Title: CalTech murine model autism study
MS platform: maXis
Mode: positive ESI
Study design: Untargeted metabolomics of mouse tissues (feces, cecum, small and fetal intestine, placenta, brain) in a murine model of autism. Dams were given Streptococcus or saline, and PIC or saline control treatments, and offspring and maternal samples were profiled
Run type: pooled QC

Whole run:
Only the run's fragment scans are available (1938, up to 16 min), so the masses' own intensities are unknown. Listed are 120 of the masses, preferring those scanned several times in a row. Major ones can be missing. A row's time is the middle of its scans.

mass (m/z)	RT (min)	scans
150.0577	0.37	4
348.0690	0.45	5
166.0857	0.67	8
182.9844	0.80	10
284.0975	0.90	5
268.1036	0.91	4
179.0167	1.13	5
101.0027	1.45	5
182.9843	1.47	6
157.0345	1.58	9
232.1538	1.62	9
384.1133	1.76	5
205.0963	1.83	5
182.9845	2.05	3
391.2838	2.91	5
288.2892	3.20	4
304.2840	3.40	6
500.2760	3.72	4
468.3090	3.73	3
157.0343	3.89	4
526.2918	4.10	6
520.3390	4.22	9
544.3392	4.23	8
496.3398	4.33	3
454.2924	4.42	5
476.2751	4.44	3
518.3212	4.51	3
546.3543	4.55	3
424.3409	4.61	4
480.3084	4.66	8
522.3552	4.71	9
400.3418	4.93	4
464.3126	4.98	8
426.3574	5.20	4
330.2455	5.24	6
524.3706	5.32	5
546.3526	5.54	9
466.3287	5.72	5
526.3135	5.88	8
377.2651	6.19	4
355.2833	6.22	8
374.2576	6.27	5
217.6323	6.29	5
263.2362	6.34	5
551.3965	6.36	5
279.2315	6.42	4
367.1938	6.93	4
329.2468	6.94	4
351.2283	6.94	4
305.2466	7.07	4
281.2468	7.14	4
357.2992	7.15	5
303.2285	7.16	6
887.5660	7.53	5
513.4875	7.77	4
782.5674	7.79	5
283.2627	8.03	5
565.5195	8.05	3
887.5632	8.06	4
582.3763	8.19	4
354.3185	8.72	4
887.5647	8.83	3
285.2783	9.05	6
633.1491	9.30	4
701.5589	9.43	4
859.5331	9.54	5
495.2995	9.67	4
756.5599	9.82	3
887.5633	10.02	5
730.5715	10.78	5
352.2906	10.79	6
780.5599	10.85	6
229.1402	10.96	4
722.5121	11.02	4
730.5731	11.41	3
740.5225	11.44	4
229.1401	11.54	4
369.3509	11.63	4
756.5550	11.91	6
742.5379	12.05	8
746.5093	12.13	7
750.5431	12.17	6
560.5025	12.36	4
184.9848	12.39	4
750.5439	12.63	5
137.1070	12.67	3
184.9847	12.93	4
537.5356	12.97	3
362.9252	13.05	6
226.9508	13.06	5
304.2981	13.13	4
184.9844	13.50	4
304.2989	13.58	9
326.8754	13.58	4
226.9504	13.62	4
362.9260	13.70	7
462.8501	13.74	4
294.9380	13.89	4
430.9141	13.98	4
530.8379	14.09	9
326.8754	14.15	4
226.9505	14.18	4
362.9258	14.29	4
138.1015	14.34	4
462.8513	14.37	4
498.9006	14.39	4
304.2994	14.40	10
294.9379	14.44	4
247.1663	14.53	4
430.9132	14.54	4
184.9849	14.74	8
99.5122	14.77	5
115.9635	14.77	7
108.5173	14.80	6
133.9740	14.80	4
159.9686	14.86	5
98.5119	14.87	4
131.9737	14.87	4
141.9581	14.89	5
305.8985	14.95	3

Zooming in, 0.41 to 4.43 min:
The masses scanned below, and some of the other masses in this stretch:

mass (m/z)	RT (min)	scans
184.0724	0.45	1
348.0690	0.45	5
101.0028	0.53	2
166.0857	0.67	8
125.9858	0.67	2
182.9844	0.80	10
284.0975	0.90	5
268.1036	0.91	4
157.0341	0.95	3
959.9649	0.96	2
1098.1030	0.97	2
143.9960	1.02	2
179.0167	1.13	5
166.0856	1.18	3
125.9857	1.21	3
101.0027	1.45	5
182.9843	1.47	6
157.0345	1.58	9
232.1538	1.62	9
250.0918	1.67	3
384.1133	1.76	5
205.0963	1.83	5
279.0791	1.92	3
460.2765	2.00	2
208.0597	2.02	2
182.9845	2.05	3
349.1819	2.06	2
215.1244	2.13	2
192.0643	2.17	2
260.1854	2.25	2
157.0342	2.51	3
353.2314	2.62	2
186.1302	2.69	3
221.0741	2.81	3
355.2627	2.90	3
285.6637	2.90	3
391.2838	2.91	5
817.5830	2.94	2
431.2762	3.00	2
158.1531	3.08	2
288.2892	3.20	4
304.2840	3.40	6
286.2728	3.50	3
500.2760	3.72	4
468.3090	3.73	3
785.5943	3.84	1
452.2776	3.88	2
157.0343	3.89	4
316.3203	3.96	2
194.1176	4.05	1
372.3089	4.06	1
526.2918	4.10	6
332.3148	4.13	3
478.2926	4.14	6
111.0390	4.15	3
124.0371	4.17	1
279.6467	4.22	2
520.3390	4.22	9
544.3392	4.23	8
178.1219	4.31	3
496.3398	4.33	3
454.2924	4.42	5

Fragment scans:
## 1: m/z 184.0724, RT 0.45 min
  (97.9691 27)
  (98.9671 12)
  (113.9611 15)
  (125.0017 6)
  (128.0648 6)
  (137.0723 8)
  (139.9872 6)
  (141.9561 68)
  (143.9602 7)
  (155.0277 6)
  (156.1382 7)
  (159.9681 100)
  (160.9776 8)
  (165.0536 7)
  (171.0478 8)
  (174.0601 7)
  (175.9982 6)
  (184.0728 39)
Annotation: Best ion formula, uncertain: C5H15NO4P+. A better scan would help confirm this. Some main peaks are unassigned, so the spectrum may be mixed.

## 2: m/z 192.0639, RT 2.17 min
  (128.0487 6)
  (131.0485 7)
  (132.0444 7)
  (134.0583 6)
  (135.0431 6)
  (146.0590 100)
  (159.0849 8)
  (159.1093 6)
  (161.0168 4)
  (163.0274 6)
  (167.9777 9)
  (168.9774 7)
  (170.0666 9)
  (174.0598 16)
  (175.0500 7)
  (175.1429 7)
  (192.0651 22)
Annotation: [M+H]+ of C10H9NO3, probably (2-oxo-2,3-dihydro-1H-indol-3-yl)acetic acid, O=C(O)CC1C(O)=Nc2ccccc21. (p = 0.71). Class: Indoles and derivatives. A better scan would help confirm this.
Fragment ions:
  128.0487 C9H6N+ (loss of CH2O2 + H2O)
  131.0485 C9H7O+ (loss of CH3NO2)
  132.0444 C8H6NO+ (piece *C1C(O)=Nc2ccccc21)
  135.0431 C8H7O2+ (loss of C2H3NO)
  146.0590 C9H8NO+ (loss of CH2O2)
  192.0651 precursor
Structure candidates for C10H9NO3 [M+H]+, most likely first:
  (2-oxo-2,3-dihydro-1H-indol-3-yl)acetic acid, O=C(O)CC1C(O)=Nc2ccccc21 71%
  4-hydroxy-1,2-dihydroquinoline-2-carboxylic acid, O=C(O)C1C=C(O)c2ccccc2N1 3%
  other 26%

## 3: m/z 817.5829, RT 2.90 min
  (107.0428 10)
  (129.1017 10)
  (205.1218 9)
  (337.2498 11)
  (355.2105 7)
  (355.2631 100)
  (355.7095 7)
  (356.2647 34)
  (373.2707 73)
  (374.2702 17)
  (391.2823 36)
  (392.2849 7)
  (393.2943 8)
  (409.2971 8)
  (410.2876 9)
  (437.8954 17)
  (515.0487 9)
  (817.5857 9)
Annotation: The ion is C48H81O10+. (p = 0.95).
Fragment ions:
  205.1218 C13H17O2+
  337.2498 C24H33O+
  355.2105 C19H31O6+
  355.2631 C24H35O2+
  373.2707 C24H37O3+
  391.2823 C24H39O4+
  409.2971 C24H41O5+
  817.5857 precursor

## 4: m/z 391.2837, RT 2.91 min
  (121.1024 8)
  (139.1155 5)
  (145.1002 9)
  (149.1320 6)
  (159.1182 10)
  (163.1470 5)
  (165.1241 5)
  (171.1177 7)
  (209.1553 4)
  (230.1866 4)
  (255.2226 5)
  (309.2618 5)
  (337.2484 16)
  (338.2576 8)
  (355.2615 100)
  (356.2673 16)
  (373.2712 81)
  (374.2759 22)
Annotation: C24H38O4, [M+H]+: 3a,7k-chenodeoxy-cholic-acid or an isomer (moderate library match). C1CC2(C)C(C(C)CCC(=O)O)CCC2C2C(=O)CC3CC(O)CCC3(C)C12 Could also be 12-Ketolithocholic acid (CC(CCC(=O)O)C1CCC2C3CCC4CC(O)CCC4(C)C3CC(=O)C12C). Belongs to Steroids and steroid derivatives.
Fragment ions:
  355.2615 C24H35O2+ (loss of 2 H2O)
  373.2712 C24H37O3+ (loss of H2O)

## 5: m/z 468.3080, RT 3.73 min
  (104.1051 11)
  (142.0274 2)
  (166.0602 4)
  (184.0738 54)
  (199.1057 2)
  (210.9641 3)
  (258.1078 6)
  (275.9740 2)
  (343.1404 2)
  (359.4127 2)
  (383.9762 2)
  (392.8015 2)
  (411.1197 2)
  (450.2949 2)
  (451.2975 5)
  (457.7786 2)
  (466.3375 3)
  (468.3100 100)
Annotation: The ion is C22H47NO7P+. (p = 1.00). Class: Glycerophospholipids.
Fragment ions:
  258.1078 C8H21NO6P+
  450.2949 C22H45NO6P+ (loss of H2O)
  468.3100 precursor

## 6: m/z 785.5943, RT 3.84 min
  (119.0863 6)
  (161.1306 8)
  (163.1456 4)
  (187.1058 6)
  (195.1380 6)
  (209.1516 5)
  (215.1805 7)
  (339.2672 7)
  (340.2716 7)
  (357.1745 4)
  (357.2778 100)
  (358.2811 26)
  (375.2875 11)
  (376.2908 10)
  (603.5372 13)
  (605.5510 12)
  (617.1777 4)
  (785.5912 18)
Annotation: The ion is C48H81O8+. (p = 0.98).
Fragment ions:
  119.0863 C9H11+
  195.1380 C12H19O2+
  209.1516 C13H21O2+
  215.1805 C16H23+
  339.2672 C24H35O+
  357.2778 C24H37O2+
  375.2875 C24H39O3+
  603.5372 C39H71O4+
  605.5510 C39H73O4+
  785.5912 precursor

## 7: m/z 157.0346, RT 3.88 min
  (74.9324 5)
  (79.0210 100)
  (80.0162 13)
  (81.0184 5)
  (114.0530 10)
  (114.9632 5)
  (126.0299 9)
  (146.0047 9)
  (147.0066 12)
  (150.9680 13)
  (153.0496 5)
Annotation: Best ion formula, uncertain: C4H13O2S2+. A better scan would help confirm this. (p = 0.86).
Fragment ions:
  79.0210 C2H7OS+ (loss of C2H6OS)

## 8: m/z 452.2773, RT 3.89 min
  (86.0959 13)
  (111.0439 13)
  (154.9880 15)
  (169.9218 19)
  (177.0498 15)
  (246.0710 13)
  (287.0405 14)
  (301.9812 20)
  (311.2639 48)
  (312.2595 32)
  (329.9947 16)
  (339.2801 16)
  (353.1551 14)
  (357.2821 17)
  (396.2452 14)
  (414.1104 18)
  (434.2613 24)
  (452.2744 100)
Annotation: Best ion formula, uncertain: C21H43NO7P+. Some main peaks are unassigned, so the spectrum may be mixed.

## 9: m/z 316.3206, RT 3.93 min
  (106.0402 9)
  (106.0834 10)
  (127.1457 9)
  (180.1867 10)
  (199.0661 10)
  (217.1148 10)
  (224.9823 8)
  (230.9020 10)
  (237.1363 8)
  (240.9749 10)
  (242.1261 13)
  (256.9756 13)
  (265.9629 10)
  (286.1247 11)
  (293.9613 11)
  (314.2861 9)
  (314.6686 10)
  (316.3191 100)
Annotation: Best ion formula, uncertain: C19H42NO2+. A better scan would help confirm this.

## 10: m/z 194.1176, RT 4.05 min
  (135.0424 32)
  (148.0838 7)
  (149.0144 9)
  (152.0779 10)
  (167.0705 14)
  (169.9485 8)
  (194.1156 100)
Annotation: Best ion formula, uncertain: C11H16NO2+. A better scan would help confirm this.

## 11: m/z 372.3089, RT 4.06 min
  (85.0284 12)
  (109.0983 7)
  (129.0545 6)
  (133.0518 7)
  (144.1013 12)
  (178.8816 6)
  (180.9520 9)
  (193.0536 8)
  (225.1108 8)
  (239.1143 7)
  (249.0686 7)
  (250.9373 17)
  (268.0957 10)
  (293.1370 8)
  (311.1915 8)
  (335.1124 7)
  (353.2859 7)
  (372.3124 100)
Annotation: The ion is C21H42NO4+. A better scan would help confirm this.

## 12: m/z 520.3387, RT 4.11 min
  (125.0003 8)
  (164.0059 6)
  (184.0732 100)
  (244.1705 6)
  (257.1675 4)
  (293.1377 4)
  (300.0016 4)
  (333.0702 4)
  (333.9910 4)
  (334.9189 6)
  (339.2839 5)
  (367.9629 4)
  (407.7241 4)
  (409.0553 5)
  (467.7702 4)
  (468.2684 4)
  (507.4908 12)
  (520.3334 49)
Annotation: Tentatively the lipid LPC 18:2 (C26H50NO7P, [M+H]+). (p = 0.58).
Fragment ions:
  125.0003 C2H6O4P+
  184.0732 C5H15NO4P+
  244.1705 C16H22NO+
  520.3334 precursor

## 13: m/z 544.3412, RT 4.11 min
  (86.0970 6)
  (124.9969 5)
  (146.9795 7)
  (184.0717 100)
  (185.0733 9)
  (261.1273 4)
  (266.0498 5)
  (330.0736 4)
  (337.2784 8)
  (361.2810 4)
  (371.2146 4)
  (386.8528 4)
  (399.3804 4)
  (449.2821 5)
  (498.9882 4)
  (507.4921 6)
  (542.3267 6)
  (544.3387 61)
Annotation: Tentatively the lipid LPC 20:4 or its isomer PC O-20:4 (C28H50NO7P, [M+H]+). (p = 0.58).
Fragment ions:
  86.0970 C5H12N+
  184.0717 C5H15NO4P+
  399.3804 C25H51O3+
  449.2821 C26H42O4P+
  544.3387 precursor

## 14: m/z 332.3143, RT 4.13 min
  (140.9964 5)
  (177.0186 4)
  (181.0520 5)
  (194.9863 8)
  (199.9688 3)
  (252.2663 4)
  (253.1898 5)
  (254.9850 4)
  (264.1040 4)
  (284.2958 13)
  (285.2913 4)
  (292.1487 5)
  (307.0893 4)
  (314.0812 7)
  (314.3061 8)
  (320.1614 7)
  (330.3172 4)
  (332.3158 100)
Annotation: Best ion formula, uncertain: C19H42NO3+. A better scan would help confirm this.

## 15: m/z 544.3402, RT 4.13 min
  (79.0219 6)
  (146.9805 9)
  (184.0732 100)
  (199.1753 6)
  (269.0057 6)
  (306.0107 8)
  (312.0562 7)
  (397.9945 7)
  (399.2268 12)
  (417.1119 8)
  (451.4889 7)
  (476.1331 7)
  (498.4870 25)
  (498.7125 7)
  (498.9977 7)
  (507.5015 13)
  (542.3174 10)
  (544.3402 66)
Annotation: Best ion formula, uncertain: C28H51NO7P+. (p = 0.83). Class: Glycerophospholipids.
Fragment ions:
  184.0732 C5H15NO4P+
  399.2268 C21H36O5P+
  544.3402 precursor

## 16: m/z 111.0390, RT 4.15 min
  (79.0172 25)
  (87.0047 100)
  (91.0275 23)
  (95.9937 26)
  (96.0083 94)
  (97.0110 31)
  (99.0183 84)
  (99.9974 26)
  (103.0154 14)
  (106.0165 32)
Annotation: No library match. No confident formula.

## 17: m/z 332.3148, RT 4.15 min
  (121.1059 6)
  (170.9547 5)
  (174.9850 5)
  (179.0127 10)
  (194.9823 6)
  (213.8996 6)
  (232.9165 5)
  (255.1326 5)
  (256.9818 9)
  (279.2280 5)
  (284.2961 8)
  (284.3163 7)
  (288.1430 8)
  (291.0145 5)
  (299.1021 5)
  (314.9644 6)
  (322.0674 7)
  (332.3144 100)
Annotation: Best ion formula, uncertain: C19H42NO3+. A better scan would help confirm this.

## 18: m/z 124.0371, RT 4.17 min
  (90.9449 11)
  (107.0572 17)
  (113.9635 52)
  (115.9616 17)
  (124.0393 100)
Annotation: Likely inorganic or metal-containing ion. A better scan would help confirm this. (p = 0.70)

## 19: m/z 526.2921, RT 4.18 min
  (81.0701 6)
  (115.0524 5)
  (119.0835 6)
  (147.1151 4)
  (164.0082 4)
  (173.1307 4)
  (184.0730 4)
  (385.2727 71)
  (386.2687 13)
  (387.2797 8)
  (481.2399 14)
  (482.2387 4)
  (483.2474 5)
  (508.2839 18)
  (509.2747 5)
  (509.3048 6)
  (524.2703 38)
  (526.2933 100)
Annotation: The ion is C27H45NO7P+. (p = 0.97). Class: Glycerophospholipids. A better scan would help confirm this.
Fragment ions:
  81.0701 C6H9+
  173.1307 C13H17+
  184.0730 C5H15NO4P+
  385.2727 C25H37O3+
  483.2474 C25H40O7P+ (loss of C2H5N)
  508.2839 C27H43NO6P+ (loss of H2O)
  526.2933 precursor

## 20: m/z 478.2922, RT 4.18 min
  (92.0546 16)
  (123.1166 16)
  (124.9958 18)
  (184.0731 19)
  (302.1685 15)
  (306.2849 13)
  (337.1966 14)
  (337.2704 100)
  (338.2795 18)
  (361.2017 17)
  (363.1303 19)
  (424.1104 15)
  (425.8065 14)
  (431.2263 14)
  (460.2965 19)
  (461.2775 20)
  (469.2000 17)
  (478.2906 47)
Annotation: Best ion formula, uncertain: C23H45NO7P+.

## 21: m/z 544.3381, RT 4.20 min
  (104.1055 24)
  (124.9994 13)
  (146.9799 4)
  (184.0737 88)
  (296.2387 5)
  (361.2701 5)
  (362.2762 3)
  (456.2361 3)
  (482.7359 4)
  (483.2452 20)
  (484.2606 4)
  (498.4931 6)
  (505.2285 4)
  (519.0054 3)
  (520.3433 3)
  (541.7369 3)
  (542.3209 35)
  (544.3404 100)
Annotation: Probably LPC 20:4, C28H50NO7P, as [M+H]+. (p = 0.87).
Fragment ions:
  104.1055 C5H14NO+
  124.9994 C2H6O4P+
  184.0737 C5H15NO4P+
  296.2387 C21H30N+
  361.2701 C23H37O3+
  544.3404 precursor

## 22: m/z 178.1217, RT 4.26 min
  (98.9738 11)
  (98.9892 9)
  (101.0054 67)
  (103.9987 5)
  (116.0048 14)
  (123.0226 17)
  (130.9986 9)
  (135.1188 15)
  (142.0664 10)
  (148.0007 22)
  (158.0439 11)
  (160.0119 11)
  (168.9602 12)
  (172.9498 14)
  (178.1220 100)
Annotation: Best ion formula, uncertain: C11H16NO+. A better scan would help confirm this. Some main peaks are unassigned, so the spectrum may be mixed.

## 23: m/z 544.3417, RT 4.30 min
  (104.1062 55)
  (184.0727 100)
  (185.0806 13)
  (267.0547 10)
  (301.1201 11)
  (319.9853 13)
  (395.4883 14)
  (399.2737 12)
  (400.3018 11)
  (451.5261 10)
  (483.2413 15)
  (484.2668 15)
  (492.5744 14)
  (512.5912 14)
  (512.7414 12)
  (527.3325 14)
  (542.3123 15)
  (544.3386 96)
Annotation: Likely formula C28H50NO7P ([M+H]+, ion C28H51NO7P+). (p = 0.82). Class: Glycerophospholipids.
Fragment ions:
  104.1062 C5H14NO+
  184.0727 C5H15NO4P+
  185.0806 C9H13O4+
  301.1201 C14H22O5P+
  544.3386 precursor

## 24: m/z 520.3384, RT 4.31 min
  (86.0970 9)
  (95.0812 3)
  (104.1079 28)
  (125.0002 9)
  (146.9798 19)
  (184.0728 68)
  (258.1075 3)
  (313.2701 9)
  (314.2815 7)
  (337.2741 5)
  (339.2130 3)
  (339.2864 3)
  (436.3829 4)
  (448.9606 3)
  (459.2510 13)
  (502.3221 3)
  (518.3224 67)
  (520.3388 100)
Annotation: Likely formula C26H50NO7P ([M+H]+, ion C26H51NO7P+). (p = 0.79). Class: Glycerophospholipids.
Fragment ions:
  86.0970 C5H12N+
  104.1079 C5H14NO+
  125.0002 C2H6O4P+
  184.0728 C5H15NO4P+
  258.1075 C8H21NO6P+
  337.2741 C21H37O3+
  339.2864 C21H39O3+
  520.3388 precursor

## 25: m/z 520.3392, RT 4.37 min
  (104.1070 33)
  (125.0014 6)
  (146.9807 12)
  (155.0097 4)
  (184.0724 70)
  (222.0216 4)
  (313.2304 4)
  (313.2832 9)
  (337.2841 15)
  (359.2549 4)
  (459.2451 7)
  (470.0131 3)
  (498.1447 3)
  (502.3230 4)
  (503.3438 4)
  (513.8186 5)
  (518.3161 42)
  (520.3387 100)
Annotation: Tentatively the lipid LPC 18:2 (C26H50NO7P, [M+H]+). (p = 0.65).
Fragment ions:
  104.1070 C5H14NO+
  155.0097 C3H8O5P+
  184.0724 C5H15NO4P+
  337.2841 C18H42O3P+
  359.2549 C23H35O3+
  520.3387 precursor

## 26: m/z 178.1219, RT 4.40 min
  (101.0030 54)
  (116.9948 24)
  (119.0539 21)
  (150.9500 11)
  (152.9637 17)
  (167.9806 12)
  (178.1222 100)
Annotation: Best ion formula, uncertain: C11H16NO+. Some main peaks are unassigned, so the spectrum may be mixed.

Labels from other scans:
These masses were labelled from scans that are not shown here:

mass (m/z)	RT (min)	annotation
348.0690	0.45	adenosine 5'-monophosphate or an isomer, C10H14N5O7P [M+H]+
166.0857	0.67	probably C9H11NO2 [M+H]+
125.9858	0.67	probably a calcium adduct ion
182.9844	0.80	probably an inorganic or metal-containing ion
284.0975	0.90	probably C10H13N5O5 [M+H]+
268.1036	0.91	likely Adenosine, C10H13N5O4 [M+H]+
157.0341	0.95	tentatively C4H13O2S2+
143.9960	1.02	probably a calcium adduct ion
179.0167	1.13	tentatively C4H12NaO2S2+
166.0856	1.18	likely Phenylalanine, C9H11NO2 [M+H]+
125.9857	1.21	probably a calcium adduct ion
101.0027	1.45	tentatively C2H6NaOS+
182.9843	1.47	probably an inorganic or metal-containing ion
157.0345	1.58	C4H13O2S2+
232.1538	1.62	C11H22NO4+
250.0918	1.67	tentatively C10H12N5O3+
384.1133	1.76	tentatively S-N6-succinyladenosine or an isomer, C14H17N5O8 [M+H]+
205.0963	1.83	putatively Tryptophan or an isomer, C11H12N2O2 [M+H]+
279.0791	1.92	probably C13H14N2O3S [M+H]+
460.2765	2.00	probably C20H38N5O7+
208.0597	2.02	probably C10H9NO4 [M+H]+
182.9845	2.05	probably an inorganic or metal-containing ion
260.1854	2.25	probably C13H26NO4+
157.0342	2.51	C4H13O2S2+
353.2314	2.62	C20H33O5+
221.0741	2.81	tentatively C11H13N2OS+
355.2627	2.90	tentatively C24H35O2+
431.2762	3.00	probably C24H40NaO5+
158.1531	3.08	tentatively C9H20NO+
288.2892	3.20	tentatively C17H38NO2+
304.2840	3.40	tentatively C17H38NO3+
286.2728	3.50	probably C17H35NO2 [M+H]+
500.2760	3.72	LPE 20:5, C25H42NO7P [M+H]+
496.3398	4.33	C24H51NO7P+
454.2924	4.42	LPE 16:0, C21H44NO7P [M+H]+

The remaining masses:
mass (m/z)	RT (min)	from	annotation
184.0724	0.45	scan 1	tentatively C5H15NO4P+ (the spectrum may be mixed)
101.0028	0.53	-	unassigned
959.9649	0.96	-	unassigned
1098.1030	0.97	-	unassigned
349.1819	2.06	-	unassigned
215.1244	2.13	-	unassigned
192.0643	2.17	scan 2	likely (2-oxo-2,3-dihydro-1H-indol-3-yl)acetic acid, C10H9NO3 [M+H]+
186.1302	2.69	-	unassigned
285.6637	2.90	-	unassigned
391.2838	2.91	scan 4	tentatively 3a,7k-chenodeoxy-cholic-acid or an isomer, C24H38O4 [M+H]+
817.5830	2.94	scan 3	C48H81O10+
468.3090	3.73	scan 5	C22H47NO7P+
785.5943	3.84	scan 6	C48H81O8+
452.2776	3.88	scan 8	tentatively C21H43NO7P+ (the spectrum may be mixed)
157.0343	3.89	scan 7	tentatively C4H13O2S2+
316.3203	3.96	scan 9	tentatively C19H42NO2+
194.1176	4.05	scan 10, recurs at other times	tentatively C11H16NO2+ (perhaps background, or a peak's tail)
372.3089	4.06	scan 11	probably C21H42NO4+
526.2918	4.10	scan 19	probably C27H45NO7P+
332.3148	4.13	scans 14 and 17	tentatively C19H42NO3+
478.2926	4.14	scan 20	tentatively C23H45NO7P+
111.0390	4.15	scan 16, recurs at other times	unassigned (perhaps background, or a peak's tail)
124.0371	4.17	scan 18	probably an inorganic or metal-containing ion
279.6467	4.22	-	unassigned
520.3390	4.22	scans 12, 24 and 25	tentatively LPC 18:2, C26H50NO7P [M+H]+
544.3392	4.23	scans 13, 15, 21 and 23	likely LPC 20:4, C28H50NO7P [M+H]+
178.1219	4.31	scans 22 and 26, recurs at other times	tentatively C11H16NO+ (the spectrum may be mixed) (perhaps background, or a peak's tail)